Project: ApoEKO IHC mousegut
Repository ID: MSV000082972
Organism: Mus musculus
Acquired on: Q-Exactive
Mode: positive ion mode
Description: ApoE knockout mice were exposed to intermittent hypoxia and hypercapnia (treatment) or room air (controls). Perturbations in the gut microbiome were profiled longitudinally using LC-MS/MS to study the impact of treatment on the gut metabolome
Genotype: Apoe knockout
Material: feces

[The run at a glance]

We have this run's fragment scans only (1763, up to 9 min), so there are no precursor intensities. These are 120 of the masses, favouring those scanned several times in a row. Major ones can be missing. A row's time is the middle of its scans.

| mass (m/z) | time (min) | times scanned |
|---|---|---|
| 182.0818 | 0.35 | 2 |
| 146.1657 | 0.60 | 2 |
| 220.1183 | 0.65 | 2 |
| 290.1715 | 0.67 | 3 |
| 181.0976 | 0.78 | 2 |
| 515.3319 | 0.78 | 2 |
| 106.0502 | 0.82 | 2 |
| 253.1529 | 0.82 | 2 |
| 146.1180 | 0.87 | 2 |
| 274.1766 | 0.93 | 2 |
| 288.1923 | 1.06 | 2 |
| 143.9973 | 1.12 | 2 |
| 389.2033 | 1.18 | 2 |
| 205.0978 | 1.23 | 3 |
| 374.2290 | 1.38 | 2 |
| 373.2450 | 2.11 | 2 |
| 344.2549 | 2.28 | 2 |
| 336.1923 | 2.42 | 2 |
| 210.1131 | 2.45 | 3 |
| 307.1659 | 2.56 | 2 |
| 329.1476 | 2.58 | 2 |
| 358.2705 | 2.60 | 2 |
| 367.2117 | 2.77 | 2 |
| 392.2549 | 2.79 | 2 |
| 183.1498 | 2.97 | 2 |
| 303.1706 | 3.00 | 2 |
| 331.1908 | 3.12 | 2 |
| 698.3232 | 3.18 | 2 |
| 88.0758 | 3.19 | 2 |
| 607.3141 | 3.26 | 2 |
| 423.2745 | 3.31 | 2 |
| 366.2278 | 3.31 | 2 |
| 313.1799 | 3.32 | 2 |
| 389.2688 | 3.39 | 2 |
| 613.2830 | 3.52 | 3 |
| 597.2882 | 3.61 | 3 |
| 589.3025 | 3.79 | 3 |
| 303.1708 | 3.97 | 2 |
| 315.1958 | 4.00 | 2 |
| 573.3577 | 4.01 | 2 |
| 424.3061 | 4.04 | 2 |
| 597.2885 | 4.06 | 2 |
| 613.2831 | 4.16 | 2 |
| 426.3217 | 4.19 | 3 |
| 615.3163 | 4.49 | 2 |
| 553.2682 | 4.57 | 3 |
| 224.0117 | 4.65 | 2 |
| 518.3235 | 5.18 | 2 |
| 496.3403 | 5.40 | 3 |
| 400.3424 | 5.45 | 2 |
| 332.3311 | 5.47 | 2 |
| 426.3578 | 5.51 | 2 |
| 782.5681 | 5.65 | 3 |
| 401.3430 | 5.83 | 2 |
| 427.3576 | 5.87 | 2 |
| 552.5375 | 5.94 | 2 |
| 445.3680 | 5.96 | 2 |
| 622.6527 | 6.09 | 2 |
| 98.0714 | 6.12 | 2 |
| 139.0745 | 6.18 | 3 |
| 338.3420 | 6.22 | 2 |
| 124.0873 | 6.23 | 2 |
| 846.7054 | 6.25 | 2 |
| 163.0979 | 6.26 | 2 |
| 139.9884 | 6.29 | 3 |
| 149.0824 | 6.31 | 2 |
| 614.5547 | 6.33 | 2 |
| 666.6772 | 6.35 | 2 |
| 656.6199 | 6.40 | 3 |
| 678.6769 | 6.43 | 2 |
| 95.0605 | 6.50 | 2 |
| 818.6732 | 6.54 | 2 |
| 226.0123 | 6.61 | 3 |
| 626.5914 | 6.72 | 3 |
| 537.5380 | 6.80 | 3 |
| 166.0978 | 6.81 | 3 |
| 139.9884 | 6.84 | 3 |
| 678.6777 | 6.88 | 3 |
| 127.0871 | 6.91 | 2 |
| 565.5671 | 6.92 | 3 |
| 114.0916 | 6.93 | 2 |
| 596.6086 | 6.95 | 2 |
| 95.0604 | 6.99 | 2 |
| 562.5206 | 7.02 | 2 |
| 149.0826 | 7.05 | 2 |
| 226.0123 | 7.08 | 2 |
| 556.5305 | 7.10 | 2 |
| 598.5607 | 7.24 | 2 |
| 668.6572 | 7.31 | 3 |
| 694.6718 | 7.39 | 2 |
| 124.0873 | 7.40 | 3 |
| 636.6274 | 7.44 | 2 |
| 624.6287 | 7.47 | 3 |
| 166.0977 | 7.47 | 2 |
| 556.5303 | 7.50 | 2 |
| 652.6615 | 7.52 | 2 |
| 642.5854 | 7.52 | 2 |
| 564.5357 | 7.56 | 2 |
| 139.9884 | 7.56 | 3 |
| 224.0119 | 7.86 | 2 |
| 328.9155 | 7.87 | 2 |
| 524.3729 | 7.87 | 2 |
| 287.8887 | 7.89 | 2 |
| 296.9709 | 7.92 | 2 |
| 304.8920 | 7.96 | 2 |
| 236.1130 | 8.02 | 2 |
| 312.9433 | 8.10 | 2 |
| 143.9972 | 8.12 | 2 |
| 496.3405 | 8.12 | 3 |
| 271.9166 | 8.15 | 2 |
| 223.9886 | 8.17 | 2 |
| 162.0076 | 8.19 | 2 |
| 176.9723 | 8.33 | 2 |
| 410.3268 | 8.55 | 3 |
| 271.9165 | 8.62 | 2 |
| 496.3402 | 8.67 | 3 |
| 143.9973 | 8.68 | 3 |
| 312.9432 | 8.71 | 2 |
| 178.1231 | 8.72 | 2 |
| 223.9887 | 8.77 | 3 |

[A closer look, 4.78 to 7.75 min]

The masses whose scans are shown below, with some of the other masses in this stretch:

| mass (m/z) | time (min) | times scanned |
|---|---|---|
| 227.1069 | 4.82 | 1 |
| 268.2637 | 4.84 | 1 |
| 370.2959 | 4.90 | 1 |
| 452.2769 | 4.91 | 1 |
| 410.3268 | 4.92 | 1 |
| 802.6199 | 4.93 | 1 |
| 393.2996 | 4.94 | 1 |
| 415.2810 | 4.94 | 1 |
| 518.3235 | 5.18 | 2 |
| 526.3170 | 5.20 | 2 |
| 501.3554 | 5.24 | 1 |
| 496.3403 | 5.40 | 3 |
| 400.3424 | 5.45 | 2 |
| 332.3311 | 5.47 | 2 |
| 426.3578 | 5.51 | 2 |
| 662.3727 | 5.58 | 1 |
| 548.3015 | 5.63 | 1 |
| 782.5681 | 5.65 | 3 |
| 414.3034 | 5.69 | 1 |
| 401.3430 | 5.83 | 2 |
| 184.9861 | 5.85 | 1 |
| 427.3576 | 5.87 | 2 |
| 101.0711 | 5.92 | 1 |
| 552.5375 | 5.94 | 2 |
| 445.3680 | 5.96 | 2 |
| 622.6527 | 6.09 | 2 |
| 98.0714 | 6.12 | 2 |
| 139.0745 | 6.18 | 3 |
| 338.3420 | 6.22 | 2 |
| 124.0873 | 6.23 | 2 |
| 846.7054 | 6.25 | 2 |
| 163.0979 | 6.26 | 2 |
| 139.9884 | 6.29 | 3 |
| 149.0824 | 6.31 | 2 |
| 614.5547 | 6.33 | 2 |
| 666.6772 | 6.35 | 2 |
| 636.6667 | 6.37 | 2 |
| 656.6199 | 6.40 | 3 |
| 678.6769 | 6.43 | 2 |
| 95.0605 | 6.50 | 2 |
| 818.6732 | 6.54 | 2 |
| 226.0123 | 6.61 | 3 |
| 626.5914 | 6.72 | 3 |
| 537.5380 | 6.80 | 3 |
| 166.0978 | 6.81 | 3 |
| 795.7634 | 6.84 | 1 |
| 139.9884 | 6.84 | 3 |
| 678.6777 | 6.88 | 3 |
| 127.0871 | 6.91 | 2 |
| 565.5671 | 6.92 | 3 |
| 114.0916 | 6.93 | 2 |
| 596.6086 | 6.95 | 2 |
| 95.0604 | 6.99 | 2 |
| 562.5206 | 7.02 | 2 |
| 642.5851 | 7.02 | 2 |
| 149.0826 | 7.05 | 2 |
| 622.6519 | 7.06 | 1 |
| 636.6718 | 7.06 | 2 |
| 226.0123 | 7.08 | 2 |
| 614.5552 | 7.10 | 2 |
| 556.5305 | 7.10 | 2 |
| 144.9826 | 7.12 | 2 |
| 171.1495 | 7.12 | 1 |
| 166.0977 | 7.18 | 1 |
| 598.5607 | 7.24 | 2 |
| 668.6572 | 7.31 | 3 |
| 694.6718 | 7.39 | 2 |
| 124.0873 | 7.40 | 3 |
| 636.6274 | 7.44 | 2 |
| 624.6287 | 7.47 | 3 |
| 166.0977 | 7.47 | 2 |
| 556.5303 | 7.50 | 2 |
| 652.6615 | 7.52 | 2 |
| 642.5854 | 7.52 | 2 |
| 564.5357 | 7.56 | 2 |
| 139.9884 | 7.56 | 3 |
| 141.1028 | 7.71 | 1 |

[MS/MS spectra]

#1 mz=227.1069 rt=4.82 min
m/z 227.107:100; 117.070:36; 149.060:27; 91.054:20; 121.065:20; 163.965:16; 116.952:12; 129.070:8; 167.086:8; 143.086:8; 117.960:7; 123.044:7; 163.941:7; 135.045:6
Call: Composition C15H15O2+; not identified further. Estimated probability 1.00.
Assigned peaks:
  227.107: precursor
  167.086: C13H11+
  149.060: C9H9O2+
  143.086: C11H11+
  135.045: C8H7O2+
  129.070: C10H9+
  123.044: C7H7O2+
  121.065: C8H9O+
  117.070: C9H9+
  91.054: C7H7+

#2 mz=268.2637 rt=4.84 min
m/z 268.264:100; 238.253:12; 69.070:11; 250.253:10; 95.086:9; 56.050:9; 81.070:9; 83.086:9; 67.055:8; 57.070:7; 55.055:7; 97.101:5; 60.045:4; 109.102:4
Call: Composition C17H34NO+; not identified further. Estimated probability 1.00.
Assigned peaks:
  268.264: precursor
  250.253: C17H32N+
  238.253: C16H32N+
  109.102: C8H13+
  97.101: C7H13+
  95.086: C7H11+
  83.086: C6H11+
  81.070: C6H9+
  69.070: C5H9+
  67.055: C5H7+
  60.045: C2H6NO+
  57.070: C4H9+
  56.050: C3H6N+
  55.055: C4H7+

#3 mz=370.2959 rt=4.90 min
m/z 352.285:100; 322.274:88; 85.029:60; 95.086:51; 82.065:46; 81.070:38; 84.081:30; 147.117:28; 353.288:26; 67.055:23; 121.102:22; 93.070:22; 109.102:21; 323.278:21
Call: Tentative composition C21H40NO4+. Estimated probability 0.79.
Assigned peaks:
  352.285: C21H38NO3+
  322.274: C20H36NO2+
  147.117: C11H15+
  121.102: C9H13+
  109.102: C8H13+
  95.086: C7H11+
  93.070: C7H9+
  85.029: C4H5O2+
  84.081: C5H10N+
  82.065: C5H8N+
  81.070: C6H9+
  67.055: C5H7+

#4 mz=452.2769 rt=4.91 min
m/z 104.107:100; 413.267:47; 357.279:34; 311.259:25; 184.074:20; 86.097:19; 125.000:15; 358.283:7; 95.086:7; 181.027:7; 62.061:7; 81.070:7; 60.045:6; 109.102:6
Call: Composition C21H43NO7P+; not identified further. Estimated probability 1.00.
Assigned peaks:
  413.267: C19H42O7P+
  311.259: C19H35O3+
  184.074: C5H15NO4P+
  181.027: C5H10O5P+
  125.000: C2H6O4P+
  109.102: C8H13+
  104.107: C5H14NO+
  95.086: C7H11+
  86.097: C5H12N+
  81.070: C6H9+
  62.061: C2H8NO+
  60.045: C2H6NO+

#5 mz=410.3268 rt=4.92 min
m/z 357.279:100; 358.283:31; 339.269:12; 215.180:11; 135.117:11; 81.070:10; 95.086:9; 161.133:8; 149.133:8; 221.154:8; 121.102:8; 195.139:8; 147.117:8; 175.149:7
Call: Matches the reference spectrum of Deoxycholic acid. Formula C24H40O4, ion [M+NH4]+, structure CC(CCC(=O)O)C1CCC2C3CCC4CC(O)CCC4(C)C3CC(O)C12C. Could also be ChenoDeoxyCholic acid (CC(CCC(=O)O)C1CCC2C3C(O)CC4CC(O)CCC4(C)C3CCC12C). Compound class: Lipids and lipid-like molecules / Steroids and steroid derivatives.
Assigned peaks:
  357.279: C24H37O2+
  339.269: C24H35O+
  221.154: C14H21O2+
  215.180: C16H23+
  195.139: C12H19O2+
  175.149: C13H19+
  161.133: C12H17+
  149.133: C11H17+
  147.117: C11H15+
  135.117: C10H15+
  121.102: C9H13+
  95.086: C7H11+
  81.070: C6H9+

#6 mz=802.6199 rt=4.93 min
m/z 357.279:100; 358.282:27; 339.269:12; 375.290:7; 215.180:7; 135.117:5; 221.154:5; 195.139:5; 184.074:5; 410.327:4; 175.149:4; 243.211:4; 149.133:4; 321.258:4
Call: Comes out with scan 5, and together they fit one molecule, C24H40O4, as [M+NH4]+ there and [2M+NH4]+ here. That would make the ion C48H84NO8+.
Assigned peaks:
  410.327: C24H44NO4+
  375.290: C24H39O3+
  357.279: C24H37O2+
  339.269: C24H35O+
  321.258: C24H33+
  243.211: C18H27+
  221.154: C14H21O2+
  215.180: C16H23+
  195.139: C12H19O2+
  175.149: C13H19+
  149.133: C11H17+
  135.117: C10H15+

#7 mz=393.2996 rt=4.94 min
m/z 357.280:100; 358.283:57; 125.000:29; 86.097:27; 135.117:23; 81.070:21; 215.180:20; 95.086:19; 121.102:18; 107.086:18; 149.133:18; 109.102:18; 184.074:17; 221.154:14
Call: Comes out with scan 5, and together they fit one molecule, C24H40O4, as [M+NH4]+ there and [M+H]+ here. Without that clue: Neutral losses: 2 H2O to 357.280. Fragments with one fitting formula: 149.133 C11H17+, 135.117 C10H15+, 121.102 C9H13+, 109.102 C8H13+, 107.086 C8H11+, 95.086 C7H11+, 86.097 C5H12N+, 81.070 C6H9+.

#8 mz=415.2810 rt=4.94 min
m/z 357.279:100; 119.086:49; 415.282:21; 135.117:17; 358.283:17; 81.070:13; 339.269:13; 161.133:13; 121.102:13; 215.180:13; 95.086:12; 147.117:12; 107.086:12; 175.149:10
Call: Comes out with scan 5, and together they fit one molecule, C24H40O4, as [M+NH4]+ there and [M+Na]+ here. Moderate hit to Deoxycholic acid, CC(CCC(=O)O)C1CCC2C3CCC4CC(O)CCC4(C)C3CC(O)C12C; C24H40O4 as [M+Na]+. The formula is firmer than the structure. The spectrum does not separate it from ChenoDeoxyCholic acid (CC(CCC(=O)O)C1CCC2C3C(O)CC4CC(O)CCC4(C)C3CCC12C). Compound class: Lipids and lipid-like molecules / Steroids and steroid derivatives.
Assigned peaks:
  415.282: precursor
  357.279: C24H37O2+
  339.269: C24H35O+
  215.180: C16H23+
  175.149: C13H19+
  161.133: C12H17+
  147.117: C11H15+
  135.117: C10H15+
  121.102: C9H13+
  119.086: C9H11+
  107.086: C8H11+
  95.086: C7H11+

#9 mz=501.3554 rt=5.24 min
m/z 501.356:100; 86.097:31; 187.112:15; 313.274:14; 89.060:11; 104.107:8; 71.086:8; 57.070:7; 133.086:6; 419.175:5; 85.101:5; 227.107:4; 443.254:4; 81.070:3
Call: Fragments with one fitting formula: 133.086 C6H13O3+, 104.107 C5H14NO+, 89.060 C4H9O2+, 86.097 C5H12N+, 85.101 C6H13+, 81.070 C6H9+, 71.086 C5H11+, 57.070 C4H9+. Commonly read as 133.086 (polyethylene glycol unit), 104.107 (choline), 89.060 (polyethylene glycol unit), though other structures fit.

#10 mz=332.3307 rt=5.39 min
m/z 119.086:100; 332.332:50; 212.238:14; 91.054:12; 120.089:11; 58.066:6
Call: Likely dodecyl-[(4-ethylphenyl)methyl]-dimethylazanium, CCCCCCCCCCCC[N+](C)(C)Cc1ccc(CC)cc1 or a close isomer (C23H42N, [M]+). Estimated probability 0.71. Likely class: Benzene and substituted derivatives.
Assigned peaks:
  332.332: precursor
  212.238: C14H30N+
  119.086: C9H11+
  91.054: C7H7+
  58.066: C3H8N+

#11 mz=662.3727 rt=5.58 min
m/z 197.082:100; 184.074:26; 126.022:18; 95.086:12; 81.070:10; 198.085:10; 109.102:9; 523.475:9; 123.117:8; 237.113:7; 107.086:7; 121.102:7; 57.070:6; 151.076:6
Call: Tentative composition C36H56NO8S+. Estimated probability 0.71.
Structure candidates for C36H55NO8S [M+H]+, most likely first:
  COc1c(O)c(C)c(CC=C(C)CCC=C(C)CCC=C(C)CCC=C(C)CCC=C(C)C(=O)NCCS(=O)(=O)O)c(O)c1OC (in silico): 11%
  none of these: 89%
Assigned peaks:
  237.113: C13H17O4+
  197.082: C10H13O4+
  151.076: C9H11O2+
  126.022: C2H8NO3S+
  123.117: C9H15+
  121.102: C9H13+
  109.102: C8H13+
  107.086: C8H11+
  95.086: C7H11+
  81.070: C6H9+
  57.070: C4H9+

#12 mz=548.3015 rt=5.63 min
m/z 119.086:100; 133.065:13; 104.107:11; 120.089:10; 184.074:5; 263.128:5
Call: Ranked ion formulas (unconfirmed): C33H42NO6+, score 0.69. Assuming C33H42NO6+: fragment formulas: 263.128 C15H19O4+, 133.065 C9H9O+, 119.086 C9H11+, 104.107 C5H14NO+.

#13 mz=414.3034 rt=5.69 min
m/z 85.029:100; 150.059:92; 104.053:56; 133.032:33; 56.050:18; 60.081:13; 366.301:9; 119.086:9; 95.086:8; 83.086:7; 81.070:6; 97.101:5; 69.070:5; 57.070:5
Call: A weak lead: FA 18:1 amide of methionine, C23H43NO3S, [M+H]+. Estimated probability 0.59.
Assigned peaks:
  366.301: C22H40NO3+
  150.059: C5H12NO2S+
  133.032: C5H9O2S+
  119.086: C9H11+
  104.053: C4H10NS+
  97.101: C7H13+
  95.086: C7H11+
  85.029: C4H5O2+
  83.086: C6H11+
  81.070: C6H9+
  69.070: C5H9+
  60.081: C3H10N+
  57.070: C4H9+
  56.050: C3H6N+

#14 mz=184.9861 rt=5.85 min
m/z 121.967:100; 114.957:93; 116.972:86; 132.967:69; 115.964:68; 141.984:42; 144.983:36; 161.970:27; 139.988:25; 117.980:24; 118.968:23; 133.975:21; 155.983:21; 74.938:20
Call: Reads as inorganic or metal-containing ion. Estimated probability 0.80.

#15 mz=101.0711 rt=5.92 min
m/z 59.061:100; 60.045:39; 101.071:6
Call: Tentative composition C4H9N2O+. Estimated probability 0.88.
Assigned peaks:
  101.071: precursor
  60.045: C2H6NO+
  59.061: C2H7N2+

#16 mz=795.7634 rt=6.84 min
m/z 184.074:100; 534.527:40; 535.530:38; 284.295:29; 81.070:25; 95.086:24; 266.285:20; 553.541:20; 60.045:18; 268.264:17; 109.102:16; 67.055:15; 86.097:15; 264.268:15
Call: Fragments with one fitting formula: 109.102 C8H13+, 95.086 C7H11+, 86.097 C5H12N+, 81.070 C6H9+, 67.055 C5H7+, 60.045 C2H6NO+.

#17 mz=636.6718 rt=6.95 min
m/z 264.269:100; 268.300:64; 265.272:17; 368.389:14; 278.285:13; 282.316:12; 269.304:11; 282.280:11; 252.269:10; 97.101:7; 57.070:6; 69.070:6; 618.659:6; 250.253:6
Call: Fragments with one fitting formula: 97.101 C7H13+, 69.070 C5H9+, 57.070 C4H9+.

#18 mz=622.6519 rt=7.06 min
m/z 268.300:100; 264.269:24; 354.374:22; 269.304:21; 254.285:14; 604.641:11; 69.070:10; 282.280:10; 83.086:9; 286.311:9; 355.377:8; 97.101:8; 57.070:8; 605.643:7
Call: Tentative composition C41H84NO2+. This scan alone may not settle the call. Estimated probability 0.60.
Assigned peaks:
  604.641: C41H82NO+
  354.374: C23H48NO+
  286.311: C18H40NO+
  282.280: C18H36NO+
  268.300: C18H38N+
  264.269: C18H34N+
  254.285: C17H36N+
  97.101: C7H13+
  83.086: C6H11+
  69.070: C5H9+
  57.070: C4H9+

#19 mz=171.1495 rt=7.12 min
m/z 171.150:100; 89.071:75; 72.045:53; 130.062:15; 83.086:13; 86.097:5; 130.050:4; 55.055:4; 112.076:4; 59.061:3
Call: Likely formula C9H18N2O ([M+H]+, ion C9H19N2O+). Estimated probability 0.88.
Structure candidates for C9H18N2O [M+H]+, most likely first:
  3-Cyclohexyl-1,1-dimethylurea, CN(C)C(=O)NC1CCCCC1: 27%
  none of these: 73%
Assigned peaks:
  171.150: precursor
  112.076: C6H10NO+
  89.071: C3H9N2O+
  86.097: C5H12N+
  83.086: C6H11+
  72.045: C3H6NO+
  59.061: C2H7N2+
  55.055: C4H7+

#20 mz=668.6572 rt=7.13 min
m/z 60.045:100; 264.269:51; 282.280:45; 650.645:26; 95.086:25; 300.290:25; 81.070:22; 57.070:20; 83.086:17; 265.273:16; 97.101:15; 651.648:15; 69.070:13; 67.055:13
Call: Likely the lipid Cer 42:0;O3 (C42H85NO4, [M+H]+). Estimated probability 0.72.
Assigned peaks:
  650.645: C42H84NO3+
  300.290: C18H38NO2+
  282.280: C18H36NO+
  264.269: C18H34N+
  97.101: C7H13+
  95.086: C7H11+
  83.086: C6H11+
  81.070: C6H9+
  69.070: C5H9+
  67.055: C5H7+
  60.045: C2H6NO+
  57.070: C4H9+

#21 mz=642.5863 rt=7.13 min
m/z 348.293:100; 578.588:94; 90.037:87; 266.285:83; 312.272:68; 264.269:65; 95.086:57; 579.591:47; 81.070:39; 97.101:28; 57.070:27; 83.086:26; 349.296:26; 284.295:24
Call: Likely formula C39H79NO3S ([M+H]+, ion C39H80NO3S+). Estimated probability 0.82.
Assigned peaks:
  578.588: C38H76NO2+
  348.293: C19H42NO2S+
  312.272: C19H38NS+
  284.295: C18H38NO+
  266.285: C18H36N+
  264.269: C18H34N+
  97.101: C7H13+
  95.086: C7H11+
  90.037: C3H8NS+
  83.086: C6H11+
  81.070: C6H9+
  57.070: C4H9+

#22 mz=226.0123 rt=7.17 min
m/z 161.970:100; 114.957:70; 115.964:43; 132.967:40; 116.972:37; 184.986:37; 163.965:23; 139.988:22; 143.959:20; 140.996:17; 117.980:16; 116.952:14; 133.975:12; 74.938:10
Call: Reads as inorganic or metal-containing ion. Estimated probability 0.80.

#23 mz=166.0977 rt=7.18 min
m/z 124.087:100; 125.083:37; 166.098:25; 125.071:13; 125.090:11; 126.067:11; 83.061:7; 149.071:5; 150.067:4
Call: Likely formula C8H11N3O ([M+H]+, ion C8H12N3O+). Estimated probability 0.88.
Structure candidates for C8H11N3O [M+H]+, most likely first:
  N-(2,5-dimethylpyrimidin-4-yl)acetamide, CC(=O)Nc1nc(C)ncc1C (in silico): 9%
  CC(=O)Nc1cnc(C)nc1C (in silico): 4%
  CC(=O)Nc1nc(C)cnc1C (in silico): 4%
  none of these: 83%
Assigned peaks:
  166.098: precursor
  150.067: C7H8N3O+
  149.071: C8H9N2O+
  126.067: C5H8N3O+
  125.071: C6H9N2O+
  124.087: C6H10N3+
  83.061: C4H7N2+

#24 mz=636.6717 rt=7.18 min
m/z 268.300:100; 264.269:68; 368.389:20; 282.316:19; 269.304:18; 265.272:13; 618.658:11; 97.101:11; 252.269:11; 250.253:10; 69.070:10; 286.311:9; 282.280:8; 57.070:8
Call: Fragments with one fitting formula: 97.101 C7H13+, 69.070 C5H9+, 57.070 C4H9+.

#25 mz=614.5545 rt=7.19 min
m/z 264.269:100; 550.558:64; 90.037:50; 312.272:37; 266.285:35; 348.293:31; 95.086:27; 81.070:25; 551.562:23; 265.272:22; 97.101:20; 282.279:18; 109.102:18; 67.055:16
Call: Tentative composition C37H76NO3S+. Estimated probability 0.65.
Assigned peaks:
  550.558: C36H72NO2+
  348.293: C19H42NO2S+
  312.272: C19H38NS+
  282.279: C18H36NO+
  266.285: C18H36N+
  264.269: C18H34N+
  109.102: C8H13+
  97.101: C7H13+
  95.086: C7H11+
  90.037: C3H8NS+
  81.070: C6H9+
  67.055: C5H7+

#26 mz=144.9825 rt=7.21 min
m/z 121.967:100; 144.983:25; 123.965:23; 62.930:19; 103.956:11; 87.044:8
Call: Reads as inorganic or metal-containing ion. Estimated probability 0.80.

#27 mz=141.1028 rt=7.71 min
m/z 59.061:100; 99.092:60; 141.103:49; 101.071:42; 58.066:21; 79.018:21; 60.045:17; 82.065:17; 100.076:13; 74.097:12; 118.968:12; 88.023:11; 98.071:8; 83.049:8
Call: Tentative composition C7H13N2O+. Estimated probability 0.69.
Assigned peaks:
  141.103: precursor
  101.071: C4H9N2O+
  100.076: C5H10NO+
  99.092: C5H11N2+
  83.049: C5H7O+
  82.065: C5H8N+
  74.097: C4H12N+
  60.045: C2H6NO+
  59.061: C2H7N2+
  58.066: C3H8N+

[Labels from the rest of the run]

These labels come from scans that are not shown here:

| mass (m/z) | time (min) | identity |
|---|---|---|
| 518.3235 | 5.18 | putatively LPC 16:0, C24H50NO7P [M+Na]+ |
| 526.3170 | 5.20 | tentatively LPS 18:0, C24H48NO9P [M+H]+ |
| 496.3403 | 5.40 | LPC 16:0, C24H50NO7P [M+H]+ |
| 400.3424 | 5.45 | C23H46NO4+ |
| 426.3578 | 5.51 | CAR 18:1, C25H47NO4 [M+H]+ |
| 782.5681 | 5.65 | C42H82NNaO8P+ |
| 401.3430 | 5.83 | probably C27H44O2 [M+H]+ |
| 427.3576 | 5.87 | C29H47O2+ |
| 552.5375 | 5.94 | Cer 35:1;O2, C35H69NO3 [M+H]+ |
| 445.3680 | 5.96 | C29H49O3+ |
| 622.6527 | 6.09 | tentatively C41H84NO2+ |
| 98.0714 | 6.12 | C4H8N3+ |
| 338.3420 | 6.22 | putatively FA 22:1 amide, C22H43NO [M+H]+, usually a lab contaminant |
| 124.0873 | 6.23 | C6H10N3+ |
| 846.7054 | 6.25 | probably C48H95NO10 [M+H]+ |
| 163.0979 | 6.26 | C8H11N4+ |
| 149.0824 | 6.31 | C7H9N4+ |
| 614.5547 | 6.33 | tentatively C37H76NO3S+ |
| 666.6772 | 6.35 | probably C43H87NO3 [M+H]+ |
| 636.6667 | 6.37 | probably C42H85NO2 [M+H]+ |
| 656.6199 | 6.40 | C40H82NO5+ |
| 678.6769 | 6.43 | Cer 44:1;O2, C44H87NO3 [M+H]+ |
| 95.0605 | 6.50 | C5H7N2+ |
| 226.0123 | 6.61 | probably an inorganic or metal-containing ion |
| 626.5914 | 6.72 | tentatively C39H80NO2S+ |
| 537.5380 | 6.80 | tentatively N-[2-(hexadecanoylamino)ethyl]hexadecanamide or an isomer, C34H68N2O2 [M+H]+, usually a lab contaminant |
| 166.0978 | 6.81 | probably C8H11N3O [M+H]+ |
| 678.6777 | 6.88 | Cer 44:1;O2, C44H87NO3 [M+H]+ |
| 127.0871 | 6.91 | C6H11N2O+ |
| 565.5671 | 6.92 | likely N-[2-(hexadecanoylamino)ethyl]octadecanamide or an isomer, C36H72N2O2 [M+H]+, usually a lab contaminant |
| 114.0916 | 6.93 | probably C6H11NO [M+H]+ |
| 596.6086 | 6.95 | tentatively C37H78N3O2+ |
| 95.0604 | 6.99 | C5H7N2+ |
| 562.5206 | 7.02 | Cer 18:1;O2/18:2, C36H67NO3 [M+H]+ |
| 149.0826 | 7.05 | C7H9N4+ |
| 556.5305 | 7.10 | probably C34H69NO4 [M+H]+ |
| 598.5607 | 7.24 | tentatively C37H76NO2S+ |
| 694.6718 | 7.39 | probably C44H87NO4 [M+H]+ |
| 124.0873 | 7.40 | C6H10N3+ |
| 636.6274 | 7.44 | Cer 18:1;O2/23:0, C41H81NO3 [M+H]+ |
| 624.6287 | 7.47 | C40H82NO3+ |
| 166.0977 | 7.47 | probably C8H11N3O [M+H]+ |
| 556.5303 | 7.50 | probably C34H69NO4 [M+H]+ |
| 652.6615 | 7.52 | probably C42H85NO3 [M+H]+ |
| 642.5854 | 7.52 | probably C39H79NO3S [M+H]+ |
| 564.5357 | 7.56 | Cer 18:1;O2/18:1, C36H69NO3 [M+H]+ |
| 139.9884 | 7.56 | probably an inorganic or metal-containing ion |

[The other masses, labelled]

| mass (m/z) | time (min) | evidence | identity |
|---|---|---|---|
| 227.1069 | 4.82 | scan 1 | C15H15O2+ |
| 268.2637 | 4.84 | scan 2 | C17H34NO+ |
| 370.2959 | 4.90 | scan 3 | tentatively C21H40NO4+ |
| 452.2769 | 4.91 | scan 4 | C21H43NO7P+ |
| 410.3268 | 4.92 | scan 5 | putatively Deoxycholic acid or an isomer, C24H40O4 [M+NH4]+ |
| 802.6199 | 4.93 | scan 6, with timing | probably [2M+NH4]+ of the molecule that gives 410.3268 (putatively Deoxycholic acid or an isomer) |
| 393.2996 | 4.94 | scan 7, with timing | probably [M+H]+ of the molecule that gives 410.3268 (putatively Deoxycholic acid or an isomer) |
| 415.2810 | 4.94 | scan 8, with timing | probably [M+Na]+ of the molecule that gives 410.3268 (putatively Deoxycholic acid or an isomer) |
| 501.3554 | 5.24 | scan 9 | not assigned |
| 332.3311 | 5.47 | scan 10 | likely dodecyl-[(4-ethylphenyl)methyl]-dimethylazanium or an isomer, C23H42N [M]+, usually a lab contaminant |
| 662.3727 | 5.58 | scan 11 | tentatively C36H56NO8S+ |
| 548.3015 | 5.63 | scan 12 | not assigned |
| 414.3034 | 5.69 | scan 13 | tentatively FA 18:1 amide of methionine, C23H43NO3S [M+H]+ |
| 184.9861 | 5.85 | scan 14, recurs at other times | probably an inorganic or metal-containing ion (perhaps background, or a peak's tail) |
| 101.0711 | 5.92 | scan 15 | tentatively C4H9N2O+ |
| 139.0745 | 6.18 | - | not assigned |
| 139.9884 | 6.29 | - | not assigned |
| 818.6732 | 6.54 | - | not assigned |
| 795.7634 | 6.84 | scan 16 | not assigned |
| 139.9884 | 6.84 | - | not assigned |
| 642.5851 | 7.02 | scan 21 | probably C39H79NO3S [M+H]+ |
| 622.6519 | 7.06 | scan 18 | tentatively C41H84NO2+ |
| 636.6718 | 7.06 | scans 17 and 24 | not assigned |
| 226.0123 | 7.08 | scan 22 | probably an inorganic or metal-containing ion |
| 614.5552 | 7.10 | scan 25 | tentatively C37H76NO3S+ |
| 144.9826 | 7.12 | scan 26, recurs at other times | probably an inorganic or metal-containing ion (perhaps background, or a peak's tail) |
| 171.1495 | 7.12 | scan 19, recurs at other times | probably C9H18N2O [M+H]+ (perhaps background, or a peak's tail) |
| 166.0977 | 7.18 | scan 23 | probably C8H11N3O [M+H]+ |
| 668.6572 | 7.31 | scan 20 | likely Cer 42:0;O3, C42H85NO4 [M+H]+ |
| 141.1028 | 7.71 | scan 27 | tentatively C7H13N2O+ |

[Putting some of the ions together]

- At 4.92 min, 4 masses probably come from one molecule, putatively Deoxycholic acid or an isomer (C24H40O4): 410.3268 [M+NH4]+, 393.2996 [M+H]+, 415.2810 [M+Na]+ and 802.6199 [2M+NH4]+.